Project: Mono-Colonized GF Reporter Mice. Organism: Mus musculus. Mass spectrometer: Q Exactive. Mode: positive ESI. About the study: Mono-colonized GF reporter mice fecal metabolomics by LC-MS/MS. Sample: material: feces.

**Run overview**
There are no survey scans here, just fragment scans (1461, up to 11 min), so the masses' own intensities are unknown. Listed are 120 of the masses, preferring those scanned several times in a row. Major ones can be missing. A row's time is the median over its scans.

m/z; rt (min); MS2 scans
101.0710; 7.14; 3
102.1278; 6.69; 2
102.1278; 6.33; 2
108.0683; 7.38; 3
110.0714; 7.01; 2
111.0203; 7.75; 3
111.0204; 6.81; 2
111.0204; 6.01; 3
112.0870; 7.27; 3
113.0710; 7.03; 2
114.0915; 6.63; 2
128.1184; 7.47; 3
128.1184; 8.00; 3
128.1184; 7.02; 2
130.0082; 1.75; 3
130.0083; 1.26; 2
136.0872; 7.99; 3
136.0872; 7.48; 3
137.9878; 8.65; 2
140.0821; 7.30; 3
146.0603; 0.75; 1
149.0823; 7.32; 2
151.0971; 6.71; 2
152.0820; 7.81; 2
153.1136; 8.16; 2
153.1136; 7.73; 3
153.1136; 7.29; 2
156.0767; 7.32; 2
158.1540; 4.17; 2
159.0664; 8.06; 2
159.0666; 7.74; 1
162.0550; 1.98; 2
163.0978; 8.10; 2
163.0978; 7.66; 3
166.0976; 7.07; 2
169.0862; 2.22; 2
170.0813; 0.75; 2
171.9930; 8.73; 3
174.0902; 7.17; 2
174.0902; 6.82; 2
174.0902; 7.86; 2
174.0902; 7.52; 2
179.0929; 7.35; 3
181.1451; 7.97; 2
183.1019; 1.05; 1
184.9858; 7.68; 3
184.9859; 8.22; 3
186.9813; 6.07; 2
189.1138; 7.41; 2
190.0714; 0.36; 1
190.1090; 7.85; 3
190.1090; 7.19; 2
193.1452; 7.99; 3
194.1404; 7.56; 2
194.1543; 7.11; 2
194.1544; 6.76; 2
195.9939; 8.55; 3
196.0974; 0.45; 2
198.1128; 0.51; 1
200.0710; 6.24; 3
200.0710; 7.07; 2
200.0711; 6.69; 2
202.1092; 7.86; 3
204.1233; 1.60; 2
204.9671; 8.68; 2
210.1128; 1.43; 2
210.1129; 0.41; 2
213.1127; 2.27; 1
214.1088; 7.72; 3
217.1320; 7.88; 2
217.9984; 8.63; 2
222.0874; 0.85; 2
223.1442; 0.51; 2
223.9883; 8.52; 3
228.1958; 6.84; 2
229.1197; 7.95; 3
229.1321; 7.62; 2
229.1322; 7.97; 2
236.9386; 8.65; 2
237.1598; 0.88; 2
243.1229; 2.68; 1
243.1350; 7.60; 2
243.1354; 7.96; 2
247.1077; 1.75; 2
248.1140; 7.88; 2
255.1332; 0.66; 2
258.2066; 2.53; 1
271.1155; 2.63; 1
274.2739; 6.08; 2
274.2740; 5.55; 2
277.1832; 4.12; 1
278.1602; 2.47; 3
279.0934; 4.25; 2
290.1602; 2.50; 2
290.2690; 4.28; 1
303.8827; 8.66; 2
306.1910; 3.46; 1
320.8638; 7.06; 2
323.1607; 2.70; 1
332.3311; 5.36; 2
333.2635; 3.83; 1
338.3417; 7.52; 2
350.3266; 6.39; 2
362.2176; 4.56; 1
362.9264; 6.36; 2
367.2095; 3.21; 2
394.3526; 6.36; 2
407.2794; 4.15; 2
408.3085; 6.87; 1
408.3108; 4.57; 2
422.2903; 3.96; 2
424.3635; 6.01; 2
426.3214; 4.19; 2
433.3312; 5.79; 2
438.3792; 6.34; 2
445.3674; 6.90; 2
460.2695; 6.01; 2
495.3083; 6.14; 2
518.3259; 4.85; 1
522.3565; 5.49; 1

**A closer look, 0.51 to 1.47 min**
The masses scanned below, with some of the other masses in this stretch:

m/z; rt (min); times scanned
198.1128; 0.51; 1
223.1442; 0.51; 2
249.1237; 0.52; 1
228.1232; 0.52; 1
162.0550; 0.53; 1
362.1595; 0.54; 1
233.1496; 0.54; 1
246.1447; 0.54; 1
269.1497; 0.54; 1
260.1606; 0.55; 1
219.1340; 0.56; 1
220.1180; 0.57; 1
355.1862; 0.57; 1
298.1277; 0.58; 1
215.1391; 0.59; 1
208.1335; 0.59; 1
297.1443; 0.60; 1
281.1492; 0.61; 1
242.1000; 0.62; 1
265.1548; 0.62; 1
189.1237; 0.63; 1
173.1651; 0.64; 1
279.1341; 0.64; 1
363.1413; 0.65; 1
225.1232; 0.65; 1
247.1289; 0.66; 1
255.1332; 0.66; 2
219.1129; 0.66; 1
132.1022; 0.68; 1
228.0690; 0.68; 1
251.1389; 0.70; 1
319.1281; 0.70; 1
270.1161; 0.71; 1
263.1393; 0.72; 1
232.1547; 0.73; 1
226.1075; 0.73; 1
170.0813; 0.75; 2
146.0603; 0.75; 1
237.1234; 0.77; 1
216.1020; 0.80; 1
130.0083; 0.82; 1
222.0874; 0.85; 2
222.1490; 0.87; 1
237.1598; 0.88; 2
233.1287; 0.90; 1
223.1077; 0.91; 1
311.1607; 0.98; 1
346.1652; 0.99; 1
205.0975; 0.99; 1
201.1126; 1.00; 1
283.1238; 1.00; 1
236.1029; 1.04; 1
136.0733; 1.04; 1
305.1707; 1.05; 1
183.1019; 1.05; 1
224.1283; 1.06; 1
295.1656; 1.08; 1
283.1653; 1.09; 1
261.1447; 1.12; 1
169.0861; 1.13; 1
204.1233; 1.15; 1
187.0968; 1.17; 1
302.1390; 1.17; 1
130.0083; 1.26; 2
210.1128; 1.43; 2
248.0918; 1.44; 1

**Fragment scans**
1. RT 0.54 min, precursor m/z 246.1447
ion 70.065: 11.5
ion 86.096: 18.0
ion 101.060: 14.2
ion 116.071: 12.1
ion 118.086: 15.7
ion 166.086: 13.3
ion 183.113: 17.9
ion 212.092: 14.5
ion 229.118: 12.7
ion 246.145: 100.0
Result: C10H20N3O4+; most likely C10H19N3O4 as [M+H]+. No structure assigned. (p = 0.95) Class: Carboxylic acids and derivatives.

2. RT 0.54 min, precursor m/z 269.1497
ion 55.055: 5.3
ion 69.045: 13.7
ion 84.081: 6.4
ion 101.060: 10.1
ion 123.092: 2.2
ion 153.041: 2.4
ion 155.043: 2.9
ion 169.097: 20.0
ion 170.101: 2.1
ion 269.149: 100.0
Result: Ion formula probably C13H21N2O4+. Another ion of the same compound would help confirm this. (p = 0.80)

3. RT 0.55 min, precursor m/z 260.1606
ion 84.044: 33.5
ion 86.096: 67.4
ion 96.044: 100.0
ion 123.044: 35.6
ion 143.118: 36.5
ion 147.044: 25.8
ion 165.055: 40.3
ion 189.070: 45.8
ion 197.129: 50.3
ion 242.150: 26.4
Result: Fragments: 197.129 C10H17N2O2+, 96.044 C5H6NO+, 86.096 C5H12N+. C11H22N3O4+; most likely C11H21N3O4 as [M+H]+. No structure assigned. (p = 0.98) Class: Carboxylic acids and derivatives.

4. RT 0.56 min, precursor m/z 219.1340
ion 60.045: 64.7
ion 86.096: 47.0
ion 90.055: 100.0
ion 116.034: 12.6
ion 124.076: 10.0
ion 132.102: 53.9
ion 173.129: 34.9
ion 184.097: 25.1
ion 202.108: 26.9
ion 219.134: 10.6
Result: Assigned product ions: 132.102 C6H14NO2+, 90.055 C3H8NO2+, 86.096 C5H12N+, 60.045 C2H6NO+. C9H19N2O4+; most likely C9H18N2O4 as [M+H]+. No structure assigned. (p = 0.93). Class: Carboxylic acids and derivatives.
Ranked candidates for C9H18N2O4 [M+H]+: Pantothenamide, CC(C)(CO)C(O)C(=O)NCCC(N)=O 47%; CC(C)(CN)C(O)C(=O)NCCC(=O)O 4%; other 49%

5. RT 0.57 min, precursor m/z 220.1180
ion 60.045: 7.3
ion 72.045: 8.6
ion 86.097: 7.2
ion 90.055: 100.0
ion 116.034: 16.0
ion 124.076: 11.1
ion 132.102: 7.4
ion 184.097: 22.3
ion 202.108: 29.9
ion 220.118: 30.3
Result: [M+H]+, C9H17NO5, CC(C)(CO)C(O)C(=O)NCCC(=O)O, pantothenic acid [level 2]. Class: Organic oxygen compounds / Organooxygen compounds.

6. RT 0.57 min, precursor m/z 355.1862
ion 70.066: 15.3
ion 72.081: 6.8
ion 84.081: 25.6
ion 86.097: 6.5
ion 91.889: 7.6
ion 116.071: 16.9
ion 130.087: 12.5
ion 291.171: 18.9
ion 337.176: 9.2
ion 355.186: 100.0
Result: Ion C17H27N2O6+; neutral C17H26N2O6, RDBE 6; structure open.

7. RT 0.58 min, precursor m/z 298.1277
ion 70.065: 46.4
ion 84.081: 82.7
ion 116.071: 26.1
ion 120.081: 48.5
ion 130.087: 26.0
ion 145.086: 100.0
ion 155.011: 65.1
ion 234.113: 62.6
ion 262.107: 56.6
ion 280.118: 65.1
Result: C14H20NO6+; most likely C14H19NO6 as [M+H]+. No structure assigned. This scan alone may not settle the call. (p = 0.84).
Ranked candidates for C14H19NO6 [M+H]+: O=C(O)C(Cc1ccccc1)NCC(=O)C(O)C(O)CO 8%; O=C(O)C(Cc1ccccc1)NCC1(O)OCC(O)C1O 5%; other 87%

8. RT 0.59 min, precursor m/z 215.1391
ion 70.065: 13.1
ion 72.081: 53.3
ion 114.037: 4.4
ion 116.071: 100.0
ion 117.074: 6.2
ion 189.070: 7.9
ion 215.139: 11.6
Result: Level 2: Valylproline | C10H18N2O3 | [M+H]+ | CC(C)C(N)C(=O)N1CCCC1C(=O)O Stereochemistry is not determined. Class: Carboxylic acids and derivatives.

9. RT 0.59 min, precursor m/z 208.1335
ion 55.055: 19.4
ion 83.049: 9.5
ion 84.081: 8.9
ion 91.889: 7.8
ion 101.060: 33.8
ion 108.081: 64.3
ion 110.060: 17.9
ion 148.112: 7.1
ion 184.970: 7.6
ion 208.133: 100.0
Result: Ion formula probably C12H18NO2+. (p = 0.89)

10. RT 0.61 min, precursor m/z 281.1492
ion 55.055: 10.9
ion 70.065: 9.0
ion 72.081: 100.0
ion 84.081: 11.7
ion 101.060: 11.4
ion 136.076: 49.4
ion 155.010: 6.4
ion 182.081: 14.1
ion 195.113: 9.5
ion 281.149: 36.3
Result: C14H20N2O4, [M+H]+: Val-Tyr or an isomer (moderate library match). CC(C)C(N)C(=O)NC(Cc1ccc(O)cc1)C(=O)O. Belongs to Organic acids and derivatives / Carboxylic acids and derivatives.

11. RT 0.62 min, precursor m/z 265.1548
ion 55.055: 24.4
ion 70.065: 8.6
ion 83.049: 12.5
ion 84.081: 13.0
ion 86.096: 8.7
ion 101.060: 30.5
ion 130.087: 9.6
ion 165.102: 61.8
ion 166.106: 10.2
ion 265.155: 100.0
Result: Assigned product ions: 165.102 C9H13N2O+, 130.087 C6H12NO2+, 101.060 C5H9O2+, 84.081 C5H10N+, 83.049 C5H7O+, 55.055 C4H7+. Composition C14H21N2O3+; not identified further. (p = 0.99)

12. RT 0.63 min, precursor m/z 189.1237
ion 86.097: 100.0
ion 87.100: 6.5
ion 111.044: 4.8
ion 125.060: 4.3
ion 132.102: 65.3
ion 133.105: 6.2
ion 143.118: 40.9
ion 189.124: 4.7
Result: C8H17N2O3+; most likely C8H16N2O3 as [M+H]+. No structure assigned. (p = 0.95). Class: Carboxylic acids and derivatives.
Ranked candidates for C8H16N2O3 [M+H]+: Gly-Ile, CCC(C)C(NC(=O)CN)C(=O)O 15%; Gly-Leu, CC(C)CC(NC(=O)CN)C(=O)O 12%; other 73%

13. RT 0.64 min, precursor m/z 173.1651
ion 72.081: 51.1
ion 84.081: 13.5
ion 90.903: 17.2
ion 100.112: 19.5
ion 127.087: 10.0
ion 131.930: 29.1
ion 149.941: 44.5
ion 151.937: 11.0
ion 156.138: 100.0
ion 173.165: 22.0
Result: C9H21N2O+; most likely C9H20N2O as [M+H]+. No structure assigned. (p = 0.94)

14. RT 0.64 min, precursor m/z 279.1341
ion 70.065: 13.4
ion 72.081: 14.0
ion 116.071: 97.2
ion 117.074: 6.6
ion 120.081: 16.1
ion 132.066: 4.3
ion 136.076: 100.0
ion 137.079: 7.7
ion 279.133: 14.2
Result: Characteristic ions: 136.076 tyrosine immonium, 120.081 phenylalanine immonium. [M+H]+, C14H18N2O4, C(=O)(O)C1CCCN1C(=O)C(N)Cc1ccc(O)cc1, tyrosyl-proline [level 2]. Belongs to Organic acids and derivatives / Carboxylic acids and derivatives.

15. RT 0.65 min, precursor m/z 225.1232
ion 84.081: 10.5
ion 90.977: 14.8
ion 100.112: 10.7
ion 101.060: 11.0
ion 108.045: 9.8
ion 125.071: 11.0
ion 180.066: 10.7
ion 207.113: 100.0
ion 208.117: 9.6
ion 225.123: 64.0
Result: C11H17N2O3+; most likely C11H16N2O3 as [M+H]+. No structure assigned. (p = 0.92)

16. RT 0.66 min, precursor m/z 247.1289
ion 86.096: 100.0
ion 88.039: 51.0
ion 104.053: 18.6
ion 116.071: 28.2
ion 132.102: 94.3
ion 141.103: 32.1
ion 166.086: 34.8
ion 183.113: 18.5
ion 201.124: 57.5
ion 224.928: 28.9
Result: C10H19N2O5+; most likely C10H18N2O5 as [M+H]+. No structure assigned. (p = 0.95). Class: Carboxylic acids and derivatives.
Ranked candidates for C10H18N2O5 [M+H]+: Asp-Ile, CCC(C)C(NC(=O)C(N)CC(=O)O)C(=O)O 16%; aspartylleucine, CC(C)CC(NC(=O)C(N)CC(=O)O)C(=O)O 10%; other 74%

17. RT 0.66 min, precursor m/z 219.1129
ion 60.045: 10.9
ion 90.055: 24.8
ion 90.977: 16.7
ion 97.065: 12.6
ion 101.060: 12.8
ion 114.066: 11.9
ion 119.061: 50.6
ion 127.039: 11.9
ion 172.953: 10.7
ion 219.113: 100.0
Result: Fragments: 119.061 C7H7N2+, 101.060 C5H9O2+, 90.055 C3H8NO2+. C12H15N2O2+; most likely C12H14N2O2 as [M+H]+. No structure assigned. (p = 0.80)

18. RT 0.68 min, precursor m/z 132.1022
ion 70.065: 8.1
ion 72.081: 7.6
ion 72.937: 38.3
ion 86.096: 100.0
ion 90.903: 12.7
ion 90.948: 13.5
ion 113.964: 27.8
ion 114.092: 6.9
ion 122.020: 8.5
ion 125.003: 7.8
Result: Assigned product ions: 86.096 C5H12N+, 70.065 C4H8N+. C6H14NO2+; most likely C6H13NO2 as [M+H]+. No structure assigned. (p = 0.97). Class: Carboxylic acids and derivatives.
Ranked candidates for C6H13NO2 [M+H]+: Leucine, CC(C)CC(N)C(=O)O 14%; Isoleucine, CCC(C)C(N)C(=O)O 12%; Norleucine, CCCCC(N)C(=O)O 5%; other 69%

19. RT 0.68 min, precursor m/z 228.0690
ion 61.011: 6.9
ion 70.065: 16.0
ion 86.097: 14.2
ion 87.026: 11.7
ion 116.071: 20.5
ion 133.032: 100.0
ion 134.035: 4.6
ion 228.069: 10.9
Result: Ion formula probably C10H14NO3S+. (p = 0.70).
Ranked candidates for C10H14NO3S [M]+: CSCCC(C(=O)O)[n+]1cccc(O)c1 (in silico) 17%; other 83%

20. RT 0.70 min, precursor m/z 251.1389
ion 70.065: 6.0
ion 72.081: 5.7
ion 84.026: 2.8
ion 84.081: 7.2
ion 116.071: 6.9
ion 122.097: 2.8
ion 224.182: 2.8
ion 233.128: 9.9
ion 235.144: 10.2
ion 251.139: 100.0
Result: Fragments: 233.128 C13H17N2O2+, 122.097 C8H12N+, 116.071 C5H10NO2+, 84.081 C5H10N+, 72.081 C4H10N+, 70.065 C4H8N+. Ion formula probably C13H19N2O3+. (p = 0.81)

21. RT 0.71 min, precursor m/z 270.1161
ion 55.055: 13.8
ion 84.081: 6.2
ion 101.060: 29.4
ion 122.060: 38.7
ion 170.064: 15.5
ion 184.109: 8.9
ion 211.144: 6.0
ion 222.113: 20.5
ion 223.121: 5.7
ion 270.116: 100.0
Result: Tentative formulas, best first: C13H20NO3S+ 0.66. If right, neutral C13H19NO3S, [M+H]+. Under C13H20NO3S+: fragments: 122.060 C7H8NO+, 101.060 C5H9O2+. Neutral losses: CH4S to 222.113.

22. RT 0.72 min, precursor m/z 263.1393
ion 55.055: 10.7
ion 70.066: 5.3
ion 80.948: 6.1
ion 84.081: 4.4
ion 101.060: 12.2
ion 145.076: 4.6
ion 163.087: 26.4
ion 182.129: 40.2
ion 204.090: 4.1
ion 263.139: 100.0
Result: Ion formula probably C14H19N2O3+. Another ion of the same compound would help confirm this. (p = 0.51)

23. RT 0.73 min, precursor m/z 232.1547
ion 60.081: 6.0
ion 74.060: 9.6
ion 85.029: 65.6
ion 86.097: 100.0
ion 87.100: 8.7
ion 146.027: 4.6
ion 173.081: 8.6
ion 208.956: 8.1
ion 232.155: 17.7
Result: CAR 4:0, C11H21NO4, [M+H]+; acylcarnitine by its class-specific fragments. Branching and the place of the chain on the backbone are not determined.

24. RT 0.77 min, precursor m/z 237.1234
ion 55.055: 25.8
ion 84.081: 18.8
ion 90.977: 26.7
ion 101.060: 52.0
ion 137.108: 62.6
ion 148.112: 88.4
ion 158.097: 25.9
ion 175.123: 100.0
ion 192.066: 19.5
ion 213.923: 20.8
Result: Composition C12H17N2O3+; not identified further. (p = 0.98)

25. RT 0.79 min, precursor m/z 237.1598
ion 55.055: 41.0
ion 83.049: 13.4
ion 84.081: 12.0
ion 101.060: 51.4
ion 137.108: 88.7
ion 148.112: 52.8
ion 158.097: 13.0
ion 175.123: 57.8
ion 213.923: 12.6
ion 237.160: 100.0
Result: Ion formula probably C13H21N2O2+. (p = 0.75)

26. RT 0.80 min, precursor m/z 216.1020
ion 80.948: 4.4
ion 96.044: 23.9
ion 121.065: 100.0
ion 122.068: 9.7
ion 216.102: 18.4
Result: C13H14NO2+; most likely C13H13NO2 as [M+H]+. No structure assigned. (p = 0.80)

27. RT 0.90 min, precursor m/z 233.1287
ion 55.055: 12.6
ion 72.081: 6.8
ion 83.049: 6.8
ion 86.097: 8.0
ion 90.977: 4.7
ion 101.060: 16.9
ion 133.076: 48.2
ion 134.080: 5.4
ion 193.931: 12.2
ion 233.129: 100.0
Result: Fragments: 133.076 C8H9N2+, 101.060 C5H9O2+, 55.055 C4H7+. C13H17N2O2+; most likely C13H16N2O2 as [M+H]+. No structure assigned. (p = 0.70)

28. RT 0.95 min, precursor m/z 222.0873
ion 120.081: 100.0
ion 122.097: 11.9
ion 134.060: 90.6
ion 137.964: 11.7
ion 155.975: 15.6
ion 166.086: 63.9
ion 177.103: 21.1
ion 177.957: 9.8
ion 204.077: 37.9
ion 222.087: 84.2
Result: Assigned product ions: 204.077 C10H10N3O2+, 166.086 C9H12NO2+, 134.060 C8H8NO+, 120.081 C8H10N+. Ion formula probably C10H12N3O3+. (p = 0.57)

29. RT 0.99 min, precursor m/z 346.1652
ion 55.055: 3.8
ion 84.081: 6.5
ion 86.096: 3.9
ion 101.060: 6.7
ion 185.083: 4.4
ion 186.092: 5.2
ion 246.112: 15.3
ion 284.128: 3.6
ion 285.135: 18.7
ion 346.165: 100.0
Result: Formula only (level 4): ion C19H24NO5+; adduct uncertain.

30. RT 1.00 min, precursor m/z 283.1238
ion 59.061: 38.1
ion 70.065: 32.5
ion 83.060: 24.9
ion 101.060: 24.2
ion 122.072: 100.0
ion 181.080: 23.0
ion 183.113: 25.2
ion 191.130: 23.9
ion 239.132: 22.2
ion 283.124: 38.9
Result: Low-mass fragments fit 122.072 C6H8N3+, 83.060 C4H7N2+, 70.065 C4H8N+, 59.061 C2H7N2+.

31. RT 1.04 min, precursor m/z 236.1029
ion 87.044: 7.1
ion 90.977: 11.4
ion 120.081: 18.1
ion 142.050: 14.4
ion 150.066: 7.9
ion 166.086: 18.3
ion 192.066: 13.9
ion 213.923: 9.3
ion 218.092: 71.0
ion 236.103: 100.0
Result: C11H14N3O3+; most likely C11H13N3O3 as [M+H]+. No structure assigned. (p = 0.94). Class: Carboxylic acids and derivatives.
Ranked candidates for C11H13N3O3 [M+H]+: 4-[(2-oxo-1,3-dihydrobenzimidazol-5-yl)amino]butanoic acid, O=C(O)CCCNc1ccc2[nH]c(=O)[nH]c2c1 49%; other 51%

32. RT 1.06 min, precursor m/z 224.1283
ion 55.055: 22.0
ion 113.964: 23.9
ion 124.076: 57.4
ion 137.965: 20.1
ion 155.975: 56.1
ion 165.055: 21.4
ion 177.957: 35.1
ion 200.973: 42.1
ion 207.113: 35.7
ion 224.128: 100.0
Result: Ion formula probably C12H18NO3+. The call may need more than this one scan. Much of the strong signal is not assigned to this ion.

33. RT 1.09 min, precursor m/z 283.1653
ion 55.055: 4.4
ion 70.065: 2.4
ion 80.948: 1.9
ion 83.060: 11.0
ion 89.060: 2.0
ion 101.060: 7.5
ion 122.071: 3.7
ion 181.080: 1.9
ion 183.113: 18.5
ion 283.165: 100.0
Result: Ion formula probably C14H23N2O4+. (p = 0.62).
Ranked candidates for C14H23N2O4 [M]+: Cc1n(CCCCC(=O)O)cc[n+]1CCCCC(=O)O (in silico) 16%; other 84%

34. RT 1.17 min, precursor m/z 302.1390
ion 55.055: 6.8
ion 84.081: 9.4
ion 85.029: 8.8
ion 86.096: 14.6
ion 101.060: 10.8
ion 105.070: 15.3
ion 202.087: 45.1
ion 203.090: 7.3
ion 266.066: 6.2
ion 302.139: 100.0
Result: Ion formula probably C17H20NO4+. (p = 0.55).
Ranked candidates for C17H19NO4 [M+H]+: augustine, COC1CC2N3CCC2(c2cc4c(cc2C3)OCO4)C2OC12 10%; other 90%

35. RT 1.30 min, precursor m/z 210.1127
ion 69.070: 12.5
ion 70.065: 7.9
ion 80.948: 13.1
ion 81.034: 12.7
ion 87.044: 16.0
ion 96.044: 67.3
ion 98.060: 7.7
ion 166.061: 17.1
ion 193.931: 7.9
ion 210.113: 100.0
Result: Composition C11H16NO3+; not identified further. (p = 0.92)

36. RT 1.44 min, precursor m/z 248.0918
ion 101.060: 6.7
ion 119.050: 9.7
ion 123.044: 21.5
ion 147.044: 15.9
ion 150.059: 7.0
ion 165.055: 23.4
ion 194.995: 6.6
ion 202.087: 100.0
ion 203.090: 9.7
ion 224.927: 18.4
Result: C13H14NO4+; most likely C13H13NO4 as [M+H]+. No structure assigned. (p = 0.94).
Ranked candidates for C13H13NO4 [M+H]+: 2-(but-2-ynoylamino)-3-(4-hydroxyphenyl)propanoic acid, CC#CC(=O)NC(Cc1ccc(O)cc1)C(=O)O 40%; other 60%

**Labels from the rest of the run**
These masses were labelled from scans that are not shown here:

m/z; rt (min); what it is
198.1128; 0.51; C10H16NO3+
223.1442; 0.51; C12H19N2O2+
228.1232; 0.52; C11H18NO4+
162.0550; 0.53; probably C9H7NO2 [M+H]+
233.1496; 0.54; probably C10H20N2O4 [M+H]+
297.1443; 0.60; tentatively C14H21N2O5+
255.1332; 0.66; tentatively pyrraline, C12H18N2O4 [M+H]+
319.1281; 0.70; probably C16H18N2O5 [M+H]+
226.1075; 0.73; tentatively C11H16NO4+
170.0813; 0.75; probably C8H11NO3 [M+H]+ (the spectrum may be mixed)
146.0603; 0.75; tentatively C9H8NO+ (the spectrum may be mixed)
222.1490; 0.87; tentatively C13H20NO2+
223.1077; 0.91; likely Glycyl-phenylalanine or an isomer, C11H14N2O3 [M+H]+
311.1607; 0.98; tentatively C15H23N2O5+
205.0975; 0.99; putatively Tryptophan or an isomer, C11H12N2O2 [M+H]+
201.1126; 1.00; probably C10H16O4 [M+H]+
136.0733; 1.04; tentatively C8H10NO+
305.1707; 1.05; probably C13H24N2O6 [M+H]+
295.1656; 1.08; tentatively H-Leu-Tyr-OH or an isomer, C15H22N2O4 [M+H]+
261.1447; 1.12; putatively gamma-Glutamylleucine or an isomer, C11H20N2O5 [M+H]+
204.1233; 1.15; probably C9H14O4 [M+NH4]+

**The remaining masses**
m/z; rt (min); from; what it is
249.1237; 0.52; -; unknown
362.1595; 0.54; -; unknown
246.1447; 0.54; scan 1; probably C10H19N3O4 [M+H]+
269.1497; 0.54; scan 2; tentatively C13H21N2O4+
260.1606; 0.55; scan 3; probably C11H21N3O4 [M+H]+
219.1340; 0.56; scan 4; probably C9H18N2O4 [M+H]+
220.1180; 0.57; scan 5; putatively pantothenic acid, C9H17NO5 [M+H]+
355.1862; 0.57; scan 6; C17H27N2O6+
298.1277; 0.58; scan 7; probably C14H19NO6 [M+H]+
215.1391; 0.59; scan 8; putatively Valylproline, C10H18N2O3 [M+H]+
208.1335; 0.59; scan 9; tentatively C12H18NO2+
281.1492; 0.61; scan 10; tentatively Val-Tyr or an isomer, C14H20N2O4 [M+H]+
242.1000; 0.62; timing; probably [M+Na]+ of the molecule that gives 220.1180 (putatively pantothenic acid)
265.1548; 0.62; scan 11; C14H21N2O3+
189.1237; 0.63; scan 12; probably C8H16N2O3 [M+H]+
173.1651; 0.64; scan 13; probably C9H20N2O [M+H]+
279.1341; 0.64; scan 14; putatively tyrosyl-proline, C14H18N2O4 [M+H]+
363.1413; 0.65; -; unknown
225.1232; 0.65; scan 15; probably C11H16N2O3 [M+H]+
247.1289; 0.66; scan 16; probably C10H18N2O5 [M+H]+
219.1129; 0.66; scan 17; probably C12H14N2O2 [M+H]+
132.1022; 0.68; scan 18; probably C6H13NO2 [M+H]+
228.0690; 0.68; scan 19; tentatively C10H14NO3S+
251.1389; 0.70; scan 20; tentatively C13H19N2O3+
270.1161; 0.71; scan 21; unknown
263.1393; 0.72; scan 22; tentatively C14H19N2O3+
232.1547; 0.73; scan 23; CAR 4:0, C11H21NO4 [M+H]+
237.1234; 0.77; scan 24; C12H17N2O3+
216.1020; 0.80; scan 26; probably C13H13NO2 [M+H]+
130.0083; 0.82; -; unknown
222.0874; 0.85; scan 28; tentatively C10H12N3O3+
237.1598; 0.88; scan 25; tentatively C13H21N2O2+
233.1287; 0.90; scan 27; probably C13H16N2O2 [M+H]+
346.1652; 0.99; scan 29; C19H24NO5+
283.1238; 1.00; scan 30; unknown
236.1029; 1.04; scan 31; probably C11H13N3O3 [M+H]+
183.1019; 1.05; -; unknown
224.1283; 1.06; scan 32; tentatively C12H18NO3+ (the spectrum may be mixed)
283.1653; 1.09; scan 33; tentatively C14H23N2O4+
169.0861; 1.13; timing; probably [M+H-H2O]+ of the molecule that gives 204.1233 (C9H14O4)
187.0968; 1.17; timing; probably [M+H]+ of the molecule that gives 204.1233 (C9H14O4)
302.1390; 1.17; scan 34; tentatively C17H20NO4+
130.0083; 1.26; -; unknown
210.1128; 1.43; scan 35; C11H16NO3+
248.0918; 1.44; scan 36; probably C13H13NO4 [M+H]+

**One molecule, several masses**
- At 0.57 min, 2 masses probably come from one molecule, putatively pantothenic acid (C9H17NO5): 220.1180 [M+H]+ and 242.1000 [M+Na]+.
- At 1.15 min, 3 masses probably come from one molecule, C9H14O4: 204.1233 [M+NH4]+, 187.0968 [M+H]+ and 169.0861 [M+H-H2O]+.